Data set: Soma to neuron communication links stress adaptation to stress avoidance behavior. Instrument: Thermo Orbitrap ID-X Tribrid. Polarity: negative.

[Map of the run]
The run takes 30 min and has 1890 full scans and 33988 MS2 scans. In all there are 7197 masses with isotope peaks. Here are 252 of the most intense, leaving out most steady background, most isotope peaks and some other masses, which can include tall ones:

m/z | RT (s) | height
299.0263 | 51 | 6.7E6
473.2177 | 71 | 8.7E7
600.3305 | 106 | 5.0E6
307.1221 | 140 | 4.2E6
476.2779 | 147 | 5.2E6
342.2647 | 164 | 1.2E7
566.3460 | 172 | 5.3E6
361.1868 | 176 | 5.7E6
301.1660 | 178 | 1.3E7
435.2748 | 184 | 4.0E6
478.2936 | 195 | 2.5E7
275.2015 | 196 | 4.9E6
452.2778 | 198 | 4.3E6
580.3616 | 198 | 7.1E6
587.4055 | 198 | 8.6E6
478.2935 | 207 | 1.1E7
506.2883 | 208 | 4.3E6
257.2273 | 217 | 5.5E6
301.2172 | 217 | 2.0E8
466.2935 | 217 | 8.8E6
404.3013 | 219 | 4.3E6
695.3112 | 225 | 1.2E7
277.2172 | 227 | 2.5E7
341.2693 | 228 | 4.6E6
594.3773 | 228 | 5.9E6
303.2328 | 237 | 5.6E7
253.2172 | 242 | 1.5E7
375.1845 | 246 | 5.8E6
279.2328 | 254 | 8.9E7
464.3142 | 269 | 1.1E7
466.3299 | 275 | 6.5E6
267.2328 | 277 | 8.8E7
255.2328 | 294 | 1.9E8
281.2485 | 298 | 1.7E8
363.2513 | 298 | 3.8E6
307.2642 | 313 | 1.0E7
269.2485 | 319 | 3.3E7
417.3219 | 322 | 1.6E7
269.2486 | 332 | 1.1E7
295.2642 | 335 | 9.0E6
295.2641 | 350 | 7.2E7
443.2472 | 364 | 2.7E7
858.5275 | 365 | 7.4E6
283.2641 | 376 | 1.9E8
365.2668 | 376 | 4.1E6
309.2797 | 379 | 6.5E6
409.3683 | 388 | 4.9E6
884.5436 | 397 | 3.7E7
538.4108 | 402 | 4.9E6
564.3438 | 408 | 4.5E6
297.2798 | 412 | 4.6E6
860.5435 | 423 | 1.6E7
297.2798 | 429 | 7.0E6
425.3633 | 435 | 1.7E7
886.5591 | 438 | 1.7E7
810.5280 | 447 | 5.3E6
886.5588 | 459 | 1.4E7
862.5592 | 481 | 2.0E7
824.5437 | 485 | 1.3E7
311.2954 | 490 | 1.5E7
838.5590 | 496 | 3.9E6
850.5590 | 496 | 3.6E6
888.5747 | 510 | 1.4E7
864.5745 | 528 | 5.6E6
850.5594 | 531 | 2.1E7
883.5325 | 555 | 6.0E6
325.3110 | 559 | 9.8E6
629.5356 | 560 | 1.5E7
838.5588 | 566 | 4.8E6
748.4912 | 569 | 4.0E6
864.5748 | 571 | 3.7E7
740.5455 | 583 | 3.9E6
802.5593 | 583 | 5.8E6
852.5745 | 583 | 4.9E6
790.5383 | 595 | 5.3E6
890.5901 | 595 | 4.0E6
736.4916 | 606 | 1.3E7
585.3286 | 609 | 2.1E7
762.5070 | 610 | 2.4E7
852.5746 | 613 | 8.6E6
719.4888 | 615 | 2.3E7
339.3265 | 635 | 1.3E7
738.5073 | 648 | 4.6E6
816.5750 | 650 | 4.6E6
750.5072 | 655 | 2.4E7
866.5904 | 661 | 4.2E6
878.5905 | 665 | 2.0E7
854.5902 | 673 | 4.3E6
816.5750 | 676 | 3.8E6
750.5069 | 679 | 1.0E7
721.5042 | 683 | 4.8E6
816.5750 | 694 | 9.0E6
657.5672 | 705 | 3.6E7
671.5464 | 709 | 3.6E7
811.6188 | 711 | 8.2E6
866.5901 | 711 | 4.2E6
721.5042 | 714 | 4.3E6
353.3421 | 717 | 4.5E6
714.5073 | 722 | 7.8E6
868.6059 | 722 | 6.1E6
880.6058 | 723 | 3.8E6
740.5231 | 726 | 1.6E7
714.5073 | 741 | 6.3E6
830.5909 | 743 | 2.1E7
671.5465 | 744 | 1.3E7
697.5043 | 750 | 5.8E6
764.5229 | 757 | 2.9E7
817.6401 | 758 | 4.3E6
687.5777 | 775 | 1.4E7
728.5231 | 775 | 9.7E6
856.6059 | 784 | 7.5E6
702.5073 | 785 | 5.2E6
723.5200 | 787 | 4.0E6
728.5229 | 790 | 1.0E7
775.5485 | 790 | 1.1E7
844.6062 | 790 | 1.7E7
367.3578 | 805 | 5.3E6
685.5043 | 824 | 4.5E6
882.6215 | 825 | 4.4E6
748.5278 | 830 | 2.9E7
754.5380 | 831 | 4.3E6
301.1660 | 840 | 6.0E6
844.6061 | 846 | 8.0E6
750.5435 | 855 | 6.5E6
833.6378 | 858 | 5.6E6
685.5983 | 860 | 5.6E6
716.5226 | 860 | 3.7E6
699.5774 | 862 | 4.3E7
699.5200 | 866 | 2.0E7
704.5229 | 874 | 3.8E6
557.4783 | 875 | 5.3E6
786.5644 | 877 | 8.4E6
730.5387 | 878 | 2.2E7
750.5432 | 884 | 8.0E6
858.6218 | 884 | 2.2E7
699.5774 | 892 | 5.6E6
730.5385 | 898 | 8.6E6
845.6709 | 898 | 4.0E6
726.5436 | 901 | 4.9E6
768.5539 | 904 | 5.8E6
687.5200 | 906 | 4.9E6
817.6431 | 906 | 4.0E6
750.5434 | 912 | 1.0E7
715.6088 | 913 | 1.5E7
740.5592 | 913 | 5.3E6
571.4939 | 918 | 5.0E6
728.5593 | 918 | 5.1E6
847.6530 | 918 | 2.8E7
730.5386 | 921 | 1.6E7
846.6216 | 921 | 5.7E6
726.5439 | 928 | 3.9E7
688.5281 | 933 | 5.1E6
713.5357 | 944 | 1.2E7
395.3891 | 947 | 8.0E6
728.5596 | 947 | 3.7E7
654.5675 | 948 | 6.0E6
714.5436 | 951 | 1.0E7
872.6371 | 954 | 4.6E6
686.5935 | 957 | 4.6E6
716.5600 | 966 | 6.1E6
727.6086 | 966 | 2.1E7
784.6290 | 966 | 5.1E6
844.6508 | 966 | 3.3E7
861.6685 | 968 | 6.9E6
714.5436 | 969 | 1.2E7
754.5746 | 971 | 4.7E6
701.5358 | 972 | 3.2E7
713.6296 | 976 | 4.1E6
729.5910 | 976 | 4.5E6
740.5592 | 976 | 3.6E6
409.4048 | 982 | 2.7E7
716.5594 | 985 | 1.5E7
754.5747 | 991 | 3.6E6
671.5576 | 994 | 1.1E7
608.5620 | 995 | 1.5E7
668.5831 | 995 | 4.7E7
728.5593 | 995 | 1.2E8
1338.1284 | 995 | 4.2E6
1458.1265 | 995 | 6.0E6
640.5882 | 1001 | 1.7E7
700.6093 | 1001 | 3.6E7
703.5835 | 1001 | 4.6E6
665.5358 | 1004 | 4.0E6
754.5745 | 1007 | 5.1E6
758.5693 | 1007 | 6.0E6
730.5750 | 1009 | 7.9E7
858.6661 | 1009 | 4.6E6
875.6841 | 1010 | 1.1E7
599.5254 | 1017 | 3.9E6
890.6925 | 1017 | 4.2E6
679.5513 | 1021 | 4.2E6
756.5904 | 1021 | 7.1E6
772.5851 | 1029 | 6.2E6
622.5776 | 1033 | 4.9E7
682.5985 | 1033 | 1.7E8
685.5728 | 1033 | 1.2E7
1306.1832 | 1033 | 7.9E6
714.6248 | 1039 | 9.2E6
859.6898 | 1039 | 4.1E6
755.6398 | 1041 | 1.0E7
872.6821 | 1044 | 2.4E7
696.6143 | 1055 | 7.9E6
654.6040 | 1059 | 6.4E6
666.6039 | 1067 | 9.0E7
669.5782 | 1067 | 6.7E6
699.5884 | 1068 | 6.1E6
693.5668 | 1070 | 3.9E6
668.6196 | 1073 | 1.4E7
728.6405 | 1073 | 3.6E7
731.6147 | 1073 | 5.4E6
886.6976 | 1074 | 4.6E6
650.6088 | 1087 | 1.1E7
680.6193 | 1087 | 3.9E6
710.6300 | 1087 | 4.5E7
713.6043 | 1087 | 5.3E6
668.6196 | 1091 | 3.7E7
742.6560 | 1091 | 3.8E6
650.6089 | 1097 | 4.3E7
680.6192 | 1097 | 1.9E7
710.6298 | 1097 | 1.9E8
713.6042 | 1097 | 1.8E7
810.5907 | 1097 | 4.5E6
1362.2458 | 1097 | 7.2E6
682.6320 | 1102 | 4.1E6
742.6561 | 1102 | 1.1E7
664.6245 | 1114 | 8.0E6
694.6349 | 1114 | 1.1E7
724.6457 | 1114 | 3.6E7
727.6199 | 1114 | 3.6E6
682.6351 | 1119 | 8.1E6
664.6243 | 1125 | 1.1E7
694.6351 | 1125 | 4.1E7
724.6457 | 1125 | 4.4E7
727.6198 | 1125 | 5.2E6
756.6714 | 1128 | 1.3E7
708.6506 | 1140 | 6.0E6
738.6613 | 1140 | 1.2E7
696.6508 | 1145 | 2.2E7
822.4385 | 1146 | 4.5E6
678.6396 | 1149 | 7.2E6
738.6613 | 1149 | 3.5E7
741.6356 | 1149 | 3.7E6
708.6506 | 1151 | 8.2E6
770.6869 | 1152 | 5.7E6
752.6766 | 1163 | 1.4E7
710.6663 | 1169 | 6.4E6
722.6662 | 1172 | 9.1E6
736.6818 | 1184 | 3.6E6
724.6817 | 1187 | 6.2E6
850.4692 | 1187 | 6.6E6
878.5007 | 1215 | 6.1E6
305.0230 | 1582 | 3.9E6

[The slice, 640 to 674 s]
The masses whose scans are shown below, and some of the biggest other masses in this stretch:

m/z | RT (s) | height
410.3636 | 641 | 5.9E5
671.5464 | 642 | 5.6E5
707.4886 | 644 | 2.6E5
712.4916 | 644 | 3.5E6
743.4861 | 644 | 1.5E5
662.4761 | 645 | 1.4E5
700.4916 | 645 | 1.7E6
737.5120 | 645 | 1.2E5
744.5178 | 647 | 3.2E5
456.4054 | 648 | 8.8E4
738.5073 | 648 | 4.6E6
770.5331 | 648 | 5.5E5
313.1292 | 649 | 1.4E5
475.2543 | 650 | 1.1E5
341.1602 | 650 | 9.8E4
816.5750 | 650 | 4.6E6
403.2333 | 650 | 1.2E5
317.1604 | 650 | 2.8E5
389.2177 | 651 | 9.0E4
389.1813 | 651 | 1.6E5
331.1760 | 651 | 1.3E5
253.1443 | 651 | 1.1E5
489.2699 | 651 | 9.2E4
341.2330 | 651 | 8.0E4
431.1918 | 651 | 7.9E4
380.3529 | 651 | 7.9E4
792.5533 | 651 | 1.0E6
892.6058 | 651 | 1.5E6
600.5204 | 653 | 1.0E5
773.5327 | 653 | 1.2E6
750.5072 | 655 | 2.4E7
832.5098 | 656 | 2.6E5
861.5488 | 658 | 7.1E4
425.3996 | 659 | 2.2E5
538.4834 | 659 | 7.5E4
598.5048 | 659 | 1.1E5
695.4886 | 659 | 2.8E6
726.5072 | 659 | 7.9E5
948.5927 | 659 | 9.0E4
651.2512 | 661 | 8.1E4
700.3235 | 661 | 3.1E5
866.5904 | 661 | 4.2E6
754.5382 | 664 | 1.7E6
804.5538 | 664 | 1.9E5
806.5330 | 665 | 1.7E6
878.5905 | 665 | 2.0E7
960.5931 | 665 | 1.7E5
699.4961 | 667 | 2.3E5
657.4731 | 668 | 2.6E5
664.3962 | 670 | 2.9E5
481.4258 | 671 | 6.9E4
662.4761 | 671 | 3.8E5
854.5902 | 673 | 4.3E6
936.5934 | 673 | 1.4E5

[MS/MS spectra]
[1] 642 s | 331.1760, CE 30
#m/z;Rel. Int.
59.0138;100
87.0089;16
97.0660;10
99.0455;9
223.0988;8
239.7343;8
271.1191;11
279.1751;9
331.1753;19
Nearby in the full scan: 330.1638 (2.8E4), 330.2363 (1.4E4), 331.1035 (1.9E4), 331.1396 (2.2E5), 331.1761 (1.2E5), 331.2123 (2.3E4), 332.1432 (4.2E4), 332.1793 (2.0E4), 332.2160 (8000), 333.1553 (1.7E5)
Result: The ion is C16H27O7-. (p = 0.98).
Peaks: m/z 331.1753 C16H27O7- (precursor); m/z 271.1191 C13H19O6- (C3H8O lost); m/z 99.0455 C5H7O2-; m/z 97.0660 C6H9O-; m/z 87.0089 C3H3O3-; m/z 59.0138 C2H3O2-

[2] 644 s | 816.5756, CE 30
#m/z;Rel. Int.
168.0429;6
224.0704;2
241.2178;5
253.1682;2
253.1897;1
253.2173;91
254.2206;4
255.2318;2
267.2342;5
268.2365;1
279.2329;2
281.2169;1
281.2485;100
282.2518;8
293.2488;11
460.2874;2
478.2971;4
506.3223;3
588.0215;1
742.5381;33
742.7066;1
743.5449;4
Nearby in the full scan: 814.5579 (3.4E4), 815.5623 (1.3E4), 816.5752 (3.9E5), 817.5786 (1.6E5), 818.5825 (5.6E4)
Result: PC 16:1_18:1, C42H80NO8P, [M+CH3COO]-; phosphatidylcholine by its class-specific fragments. Chain lengths come from the fragments; sn-positions and double-bond positions are open.
Peaks: m/z 742.5381 C41H77NO8P- (C3H6O2 lost); m/z 293.2488 C19H33O2-; m/z 281.2485 C18H33O2-; m/z 253.2173 C16H29O2-; m/z 241.2178 C15H29O2-; m/z 168.0429 C4H11NO4P-

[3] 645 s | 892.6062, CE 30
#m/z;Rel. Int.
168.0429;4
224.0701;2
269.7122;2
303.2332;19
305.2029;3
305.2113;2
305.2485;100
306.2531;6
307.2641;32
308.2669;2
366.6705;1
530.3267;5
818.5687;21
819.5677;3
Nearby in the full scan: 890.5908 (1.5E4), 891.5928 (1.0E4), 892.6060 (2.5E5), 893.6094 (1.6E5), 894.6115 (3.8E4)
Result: The fragments point to phosphatidylcholine: PC 20:3_20:3, C48H84NO8P, [M+CH3COO]-. Chain lengths come from the fragments; sn-positions and double-bond positions are open.
Peaks: m/z 818.5687 C47H81NO8P- (C3H6O2 lost); m/z 307.2641 C20H35O2-; m/z 305.2485 C20H33O2-; m/z 303.2332 C20H31O2-; m/z 168.0429 C4H11NO4P-

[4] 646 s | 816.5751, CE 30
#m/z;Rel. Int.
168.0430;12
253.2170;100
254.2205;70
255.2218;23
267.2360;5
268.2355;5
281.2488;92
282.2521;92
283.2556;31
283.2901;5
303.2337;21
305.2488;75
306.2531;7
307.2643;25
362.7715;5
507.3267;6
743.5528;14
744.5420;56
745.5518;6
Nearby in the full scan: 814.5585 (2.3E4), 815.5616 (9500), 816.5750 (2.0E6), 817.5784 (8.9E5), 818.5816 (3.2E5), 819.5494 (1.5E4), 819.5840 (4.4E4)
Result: Likely formula C42H80NO8P ([M+CH3COO]-, ion C44H83NO10P-). (p = 0.92). Likely class: Glycerophospholipids.
Peaks: m/z 307.2643 C20H35O2-; m/z 305.2488 C20H33O2-; m/z 303.2337 C20H31O2-; m/z 281.2488 C18H33O2-; m/z 253.2170 C16H29O2-; m/z 168.0430 C4H11NO4P-

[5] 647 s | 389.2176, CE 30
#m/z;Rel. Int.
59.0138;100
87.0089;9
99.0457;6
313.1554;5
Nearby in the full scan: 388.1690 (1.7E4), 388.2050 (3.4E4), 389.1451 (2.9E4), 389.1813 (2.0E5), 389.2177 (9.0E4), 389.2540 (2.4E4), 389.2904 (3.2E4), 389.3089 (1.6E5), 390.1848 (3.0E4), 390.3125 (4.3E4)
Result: The ion is C19H33O8-. (p = 0.95).
Peaks: m/z 99.0457 C5H7O2-; m/z 87.0089 C3H3O3-; m/z 59.0138 C2H3O2-

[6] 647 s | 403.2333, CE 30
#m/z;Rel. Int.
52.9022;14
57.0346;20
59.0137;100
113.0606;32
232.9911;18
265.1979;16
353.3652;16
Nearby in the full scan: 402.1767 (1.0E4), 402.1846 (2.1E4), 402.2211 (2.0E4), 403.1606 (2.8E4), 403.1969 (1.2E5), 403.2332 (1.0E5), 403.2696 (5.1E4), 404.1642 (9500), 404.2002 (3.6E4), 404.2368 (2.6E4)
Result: The ion is C20H35O8-. (p = 0.99).
Peaks: m/z 113.0606 C6H9O2-; m/z 59.0137 C2H3O2-; m/z 57.0346 C3H5O-

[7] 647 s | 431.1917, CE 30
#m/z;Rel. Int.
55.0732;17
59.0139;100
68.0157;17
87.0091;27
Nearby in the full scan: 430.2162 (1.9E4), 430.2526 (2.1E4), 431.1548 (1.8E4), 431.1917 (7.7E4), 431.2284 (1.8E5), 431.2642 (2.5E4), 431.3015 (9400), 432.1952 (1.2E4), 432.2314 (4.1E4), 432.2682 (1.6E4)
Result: Ion formula probably C20H31O10-. A better scan would help confirm this. (p = 0.89) The spectrum may be mixed.
Peaks: m/z 87.0091 C3H3O3-; m/z 59.0139 C2H3O2-

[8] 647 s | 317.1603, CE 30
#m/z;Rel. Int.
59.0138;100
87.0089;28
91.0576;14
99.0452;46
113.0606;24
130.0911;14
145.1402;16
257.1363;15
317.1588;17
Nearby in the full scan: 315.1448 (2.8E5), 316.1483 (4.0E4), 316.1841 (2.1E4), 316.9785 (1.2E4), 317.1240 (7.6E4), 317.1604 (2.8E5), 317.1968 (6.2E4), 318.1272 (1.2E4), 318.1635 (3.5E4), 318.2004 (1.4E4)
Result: The ion is C15H25O7-. (p = 0.92).
Peaks: m/z 317.1588 C15H25O7- (precursor); m/z 113.0606 C6H9O2-; m/z 99.0452 C5H7O2-; m/z 87.0089 C3H3O3-; m/z 59.0138 C2H3O2-

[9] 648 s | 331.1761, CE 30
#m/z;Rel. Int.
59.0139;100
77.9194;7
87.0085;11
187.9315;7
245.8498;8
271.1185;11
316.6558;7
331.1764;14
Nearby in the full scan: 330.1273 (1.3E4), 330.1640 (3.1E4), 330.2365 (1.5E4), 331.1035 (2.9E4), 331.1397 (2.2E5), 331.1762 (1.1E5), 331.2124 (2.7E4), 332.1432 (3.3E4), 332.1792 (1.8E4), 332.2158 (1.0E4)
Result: The ion is C16H27O7-. (p = 0.98).
Peaks: m/z 331.1764 C16H27O7- (precursor); m/z 271.1185 C13H19O6- (C3H8O lost); m/z 87.0085 C3H3O3-; m/z 59.0139 C2H3O2-

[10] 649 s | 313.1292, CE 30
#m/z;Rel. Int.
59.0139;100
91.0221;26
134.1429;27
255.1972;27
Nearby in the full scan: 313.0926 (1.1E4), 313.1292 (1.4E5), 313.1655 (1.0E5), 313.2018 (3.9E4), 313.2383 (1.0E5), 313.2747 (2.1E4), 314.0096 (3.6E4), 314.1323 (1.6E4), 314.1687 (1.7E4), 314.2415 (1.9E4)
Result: Ion formula probably C15H21O7-. A better scan would help confirm this. (p = 0.81) The spectrum may be mixed.
Peaks: m/z 59.0139 C2H3O2-

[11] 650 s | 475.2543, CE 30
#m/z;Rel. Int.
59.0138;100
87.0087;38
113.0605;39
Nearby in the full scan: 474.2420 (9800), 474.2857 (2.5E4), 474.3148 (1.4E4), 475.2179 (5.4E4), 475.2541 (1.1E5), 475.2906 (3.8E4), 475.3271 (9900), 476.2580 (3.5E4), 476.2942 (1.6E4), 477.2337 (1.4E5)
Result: The ion is C23H39O10-. (p = 0.93).
Peaks: m/z 113.0605 C6H9O2-; m/z 87.0087 C3H3O3-; m/z 59.0138 C2H3O2-

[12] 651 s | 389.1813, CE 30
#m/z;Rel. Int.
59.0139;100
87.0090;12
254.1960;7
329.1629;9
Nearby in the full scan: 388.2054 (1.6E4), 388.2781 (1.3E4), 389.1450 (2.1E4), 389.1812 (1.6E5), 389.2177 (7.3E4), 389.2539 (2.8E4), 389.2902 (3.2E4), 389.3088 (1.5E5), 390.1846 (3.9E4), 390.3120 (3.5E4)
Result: The ion is C18H29O9-. (p = 0.97).
Peaks: m/z 87.0090 C3H3O3-; m/z 59.0139 C2H3O2-

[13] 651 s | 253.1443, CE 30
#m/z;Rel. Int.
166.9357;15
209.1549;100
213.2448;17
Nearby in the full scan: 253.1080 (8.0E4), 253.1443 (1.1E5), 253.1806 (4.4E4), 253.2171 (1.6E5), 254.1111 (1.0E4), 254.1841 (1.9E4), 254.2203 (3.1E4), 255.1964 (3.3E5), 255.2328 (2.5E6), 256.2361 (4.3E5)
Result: Likely formula C14H22O4 ([M-H]-, ion C14H21O4-). (p = 0.87) The spectrum may be mixed.
Possible structures for C14H22O4 [M-H]- (probability): C=C1C(=O)OC(CCCCCCCC)C1C(=O)O 0.26; 4-methyl-2-octyl-5-oxo-2H-furan-3-carboxylic acid, CCCCCCCCC1OC(=O)C(C)=C1C(=O)O 0.03; not listed 0.71
Peaks: m/z 209.1549 C13H21O2- (CO2 lost)

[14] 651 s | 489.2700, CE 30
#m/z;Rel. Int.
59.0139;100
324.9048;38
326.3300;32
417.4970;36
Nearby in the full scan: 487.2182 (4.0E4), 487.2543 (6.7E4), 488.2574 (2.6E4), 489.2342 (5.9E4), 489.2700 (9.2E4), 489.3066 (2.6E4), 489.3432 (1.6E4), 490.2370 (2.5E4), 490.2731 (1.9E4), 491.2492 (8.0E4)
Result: Ion formula probably C24H41O10-. A better scan would help confirm this. The spectrum may be mixed.

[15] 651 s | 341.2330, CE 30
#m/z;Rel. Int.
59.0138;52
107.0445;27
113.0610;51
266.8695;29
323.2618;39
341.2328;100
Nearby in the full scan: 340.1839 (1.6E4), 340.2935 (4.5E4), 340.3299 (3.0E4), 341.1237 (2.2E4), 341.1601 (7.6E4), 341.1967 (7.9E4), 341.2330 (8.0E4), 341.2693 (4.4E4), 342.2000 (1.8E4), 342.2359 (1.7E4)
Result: The ion is C19H33O5-. (p = 0.92).
Peaks: m/z 341.2328 C19H33O5- (precursor); m/z 113.0610 C6H9O2-; m/z 59.0138 C2H3O2-

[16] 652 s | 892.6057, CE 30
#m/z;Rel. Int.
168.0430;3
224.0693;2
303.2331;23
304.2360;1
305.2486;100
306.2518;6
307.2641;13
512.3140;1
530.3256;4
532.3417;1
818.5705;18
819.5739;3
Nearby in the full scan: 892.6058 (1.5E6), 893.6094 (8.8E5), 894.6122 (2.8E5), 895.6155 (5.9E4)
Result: The fragments point to phosphatidylcholine: PC 20:3_20:3, C48H84NO8P, [M+CH3COO]-.
Peaks: m/z 818.5705 C47H81NO8P- (C3H6O2 lost); m/z 530.3256 C27H49NO7P-; m/z 307.2641 C20H35O2-; m/z 305.2486 C20H33O2-; m/z 303.2331 C20H31O2-

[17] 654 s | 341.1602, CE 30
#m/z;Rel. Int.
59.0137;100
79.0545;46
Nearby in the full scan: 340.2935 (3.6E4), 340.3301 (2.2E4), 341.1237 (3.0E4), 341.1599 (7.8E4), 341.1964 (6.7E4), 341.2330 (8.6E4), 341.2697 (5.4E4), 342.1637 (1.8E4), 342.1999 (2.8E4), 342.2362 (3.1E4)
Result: The ion is C17H25O7-. A better scan would help confirm this. (p = 0.97) The spectrum may be mixed.
Peaks: m/z 79.0545 C6H7-; m/z 59.0137 C2H3O2-

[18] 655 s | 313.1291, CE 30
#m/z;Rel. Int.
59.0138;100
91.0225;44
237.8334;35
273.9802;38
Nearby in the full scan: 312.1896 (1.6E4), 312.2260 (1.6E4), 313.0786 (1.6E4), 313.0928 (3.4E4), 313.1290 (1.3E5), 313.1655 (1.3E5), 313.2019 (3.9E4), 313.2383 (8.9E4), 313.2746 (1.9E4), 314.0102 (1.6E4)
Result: Ion formula probably C15H21O7-. A better scan would help confirm this. The spectrum may be mixed.

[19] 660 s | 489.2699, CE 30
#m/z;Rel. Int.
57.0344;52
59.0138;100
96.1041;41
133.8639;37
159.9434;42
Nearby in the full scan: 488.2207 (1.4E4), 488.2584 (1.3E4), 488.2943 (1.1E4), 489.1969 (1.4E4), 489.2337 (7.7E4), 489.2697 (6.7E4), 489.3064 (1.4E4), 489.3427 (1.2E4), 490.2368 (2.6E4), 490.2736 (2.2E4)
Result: Ion formula probably C24H41O10-. This ion alone may not settle the call. (p = 0.69) The spectrum may be mixed.
Peaks: m/z 59.0138 C2H3O2-; m/z 57.0344 C3H5O-

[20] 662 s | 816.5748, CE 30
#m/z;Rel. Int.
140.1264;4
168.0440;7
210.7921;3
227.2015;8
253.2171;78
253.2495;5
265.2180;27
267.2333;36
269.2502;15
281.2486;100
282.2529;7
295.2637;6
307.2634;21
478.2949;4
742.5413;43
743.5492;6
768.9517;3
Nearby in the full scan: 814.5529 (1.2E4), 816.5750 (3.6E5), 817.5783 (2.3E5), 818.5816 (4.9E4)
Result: [M+CH3COO]- of PC 34:2, C42H80NO8P (rule-based lipid annotation). Sum composition; the individual chains are not resolved.
Peaks: m/z 478.2949 C23H45NO7P-; m/z 307.2634 C20H35O2-; m/z 295.2637 C19H35O2-; m/z 281.2486 C18H33O2-; m/z 267.2333 C17H31O2-; m/z 265.2180 C17H29O2-; m/z 253.2171 C16H29O2-; m/z 227.2015 C14H27O2-; m/z 168.0440 C4H11NO4P-

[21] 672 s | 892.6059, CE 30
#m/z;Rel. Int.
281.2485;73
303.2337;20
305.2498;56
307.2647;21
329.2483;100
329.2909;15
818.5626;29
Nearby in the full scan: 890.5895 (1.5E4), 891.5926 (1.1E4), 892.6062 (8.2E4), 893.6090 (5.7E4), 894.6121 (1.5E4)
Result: Likely formula C48H84NO8P ([M+CH3COO]-, ion C50H87NO10P-). (p = 0.92). Likely class: Glycerophospholipids.
Peaks: m/z 329.2483 C22H33O2-; m/z 307.2647 C20H35O2-; m/z 303.2337 C20H31O2-; m/z 281.2485 C18H33O2-

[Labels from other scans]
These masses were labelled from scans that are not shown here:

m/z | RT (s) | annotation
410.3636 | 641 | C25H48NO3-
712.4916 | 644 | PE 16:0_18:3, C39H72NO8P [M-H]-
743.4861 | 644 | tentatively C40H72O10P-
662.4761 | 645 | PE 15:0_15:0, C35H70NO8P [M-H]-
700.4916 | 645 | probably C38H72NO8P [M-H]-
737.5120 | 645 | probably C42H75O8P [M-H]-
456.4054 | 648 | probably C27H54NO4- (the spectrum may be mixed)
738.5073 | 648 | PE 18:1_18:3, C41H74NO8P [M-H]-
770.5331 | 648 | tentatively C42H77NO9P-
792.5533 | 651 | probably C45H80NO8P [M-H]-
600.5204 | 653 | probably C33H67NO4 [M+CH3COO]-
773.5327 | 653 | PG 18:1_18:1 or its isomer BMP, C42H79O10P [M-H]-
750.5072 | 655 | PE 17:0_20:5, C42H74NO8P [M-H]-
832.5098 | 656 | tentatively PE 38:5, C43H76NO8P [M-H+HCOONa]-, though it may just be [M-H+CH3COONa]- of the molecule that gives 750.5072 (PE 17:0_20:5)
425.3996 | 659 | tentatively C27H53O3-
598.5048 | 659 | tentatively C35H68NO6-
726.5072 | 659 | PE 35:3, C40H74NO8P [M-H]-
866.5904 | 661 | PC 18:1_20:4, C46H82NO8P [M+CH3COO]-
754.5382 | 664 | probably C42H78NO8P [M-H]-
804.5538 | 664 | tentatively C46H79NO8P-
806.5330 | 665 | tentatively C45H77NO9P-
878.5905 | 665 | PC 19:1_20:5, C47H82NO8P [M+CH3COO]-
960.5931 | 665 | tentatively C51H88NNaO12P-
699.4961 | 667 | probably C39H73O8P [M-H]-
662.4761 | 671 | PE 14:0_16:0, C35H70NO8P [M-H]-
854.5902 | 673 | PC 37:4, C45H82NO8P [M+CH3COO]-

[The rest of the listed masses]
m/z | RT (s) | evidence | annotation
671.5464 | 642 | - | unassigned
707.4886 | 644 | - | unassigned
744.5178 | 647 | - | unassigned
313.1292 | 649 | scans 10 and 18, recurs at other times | tentatively C15H21O7- (the spectrum may be mixed) (perhaps background, or a peak's tail)
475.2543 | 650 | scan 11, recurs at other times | C23H39O10- (perhaps background, or a peak's tail)
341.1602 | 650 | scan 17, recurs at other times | probably C17H25O7- (the spectrum may be mixed) (perhaps background, or a peak's tail)
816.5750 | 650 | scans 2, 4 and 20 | PC 16:1_18:1, C42H80NO8P [M+CH3COO]-
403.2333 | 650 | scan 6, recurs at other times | C20H35O8- (perhaps background, or a peak's tail)
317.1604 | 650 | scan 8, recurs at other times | C15H25O7- (perhaps background, or a peak's tail)
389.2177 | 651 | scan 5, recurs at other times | C19H33O8- (perhaps background, or a peak's tail)
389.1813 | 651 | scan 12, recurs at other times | C18H29O9- (perhaps background, or a peak's tail)
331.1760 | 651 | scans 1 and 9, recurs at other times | C16H27O7- (perhaps background, or a peak's tail)
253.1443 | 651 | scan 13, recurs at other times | probably C14H22O4 [M-H]- (the spectrum may be mixed) (perhaps background, or a peak's tail)
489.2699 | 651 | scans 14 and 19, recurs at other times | tentatively C24H41O10- (the spectrum may be mixed) (perhaps background, or a peak's tail)
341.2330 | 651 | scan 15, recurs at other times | C19H33O5- (perhaps background, or a peak's tail)
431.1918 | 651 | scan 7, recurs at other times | tentatively C20H31O10- (the spectrum may be mixed) (perhaps background, or a peak's tail)
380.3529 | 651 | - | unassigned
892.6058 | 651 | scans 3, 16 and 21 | PC 20:3_20:3, C48H84NO8P [M+CH3COO]-
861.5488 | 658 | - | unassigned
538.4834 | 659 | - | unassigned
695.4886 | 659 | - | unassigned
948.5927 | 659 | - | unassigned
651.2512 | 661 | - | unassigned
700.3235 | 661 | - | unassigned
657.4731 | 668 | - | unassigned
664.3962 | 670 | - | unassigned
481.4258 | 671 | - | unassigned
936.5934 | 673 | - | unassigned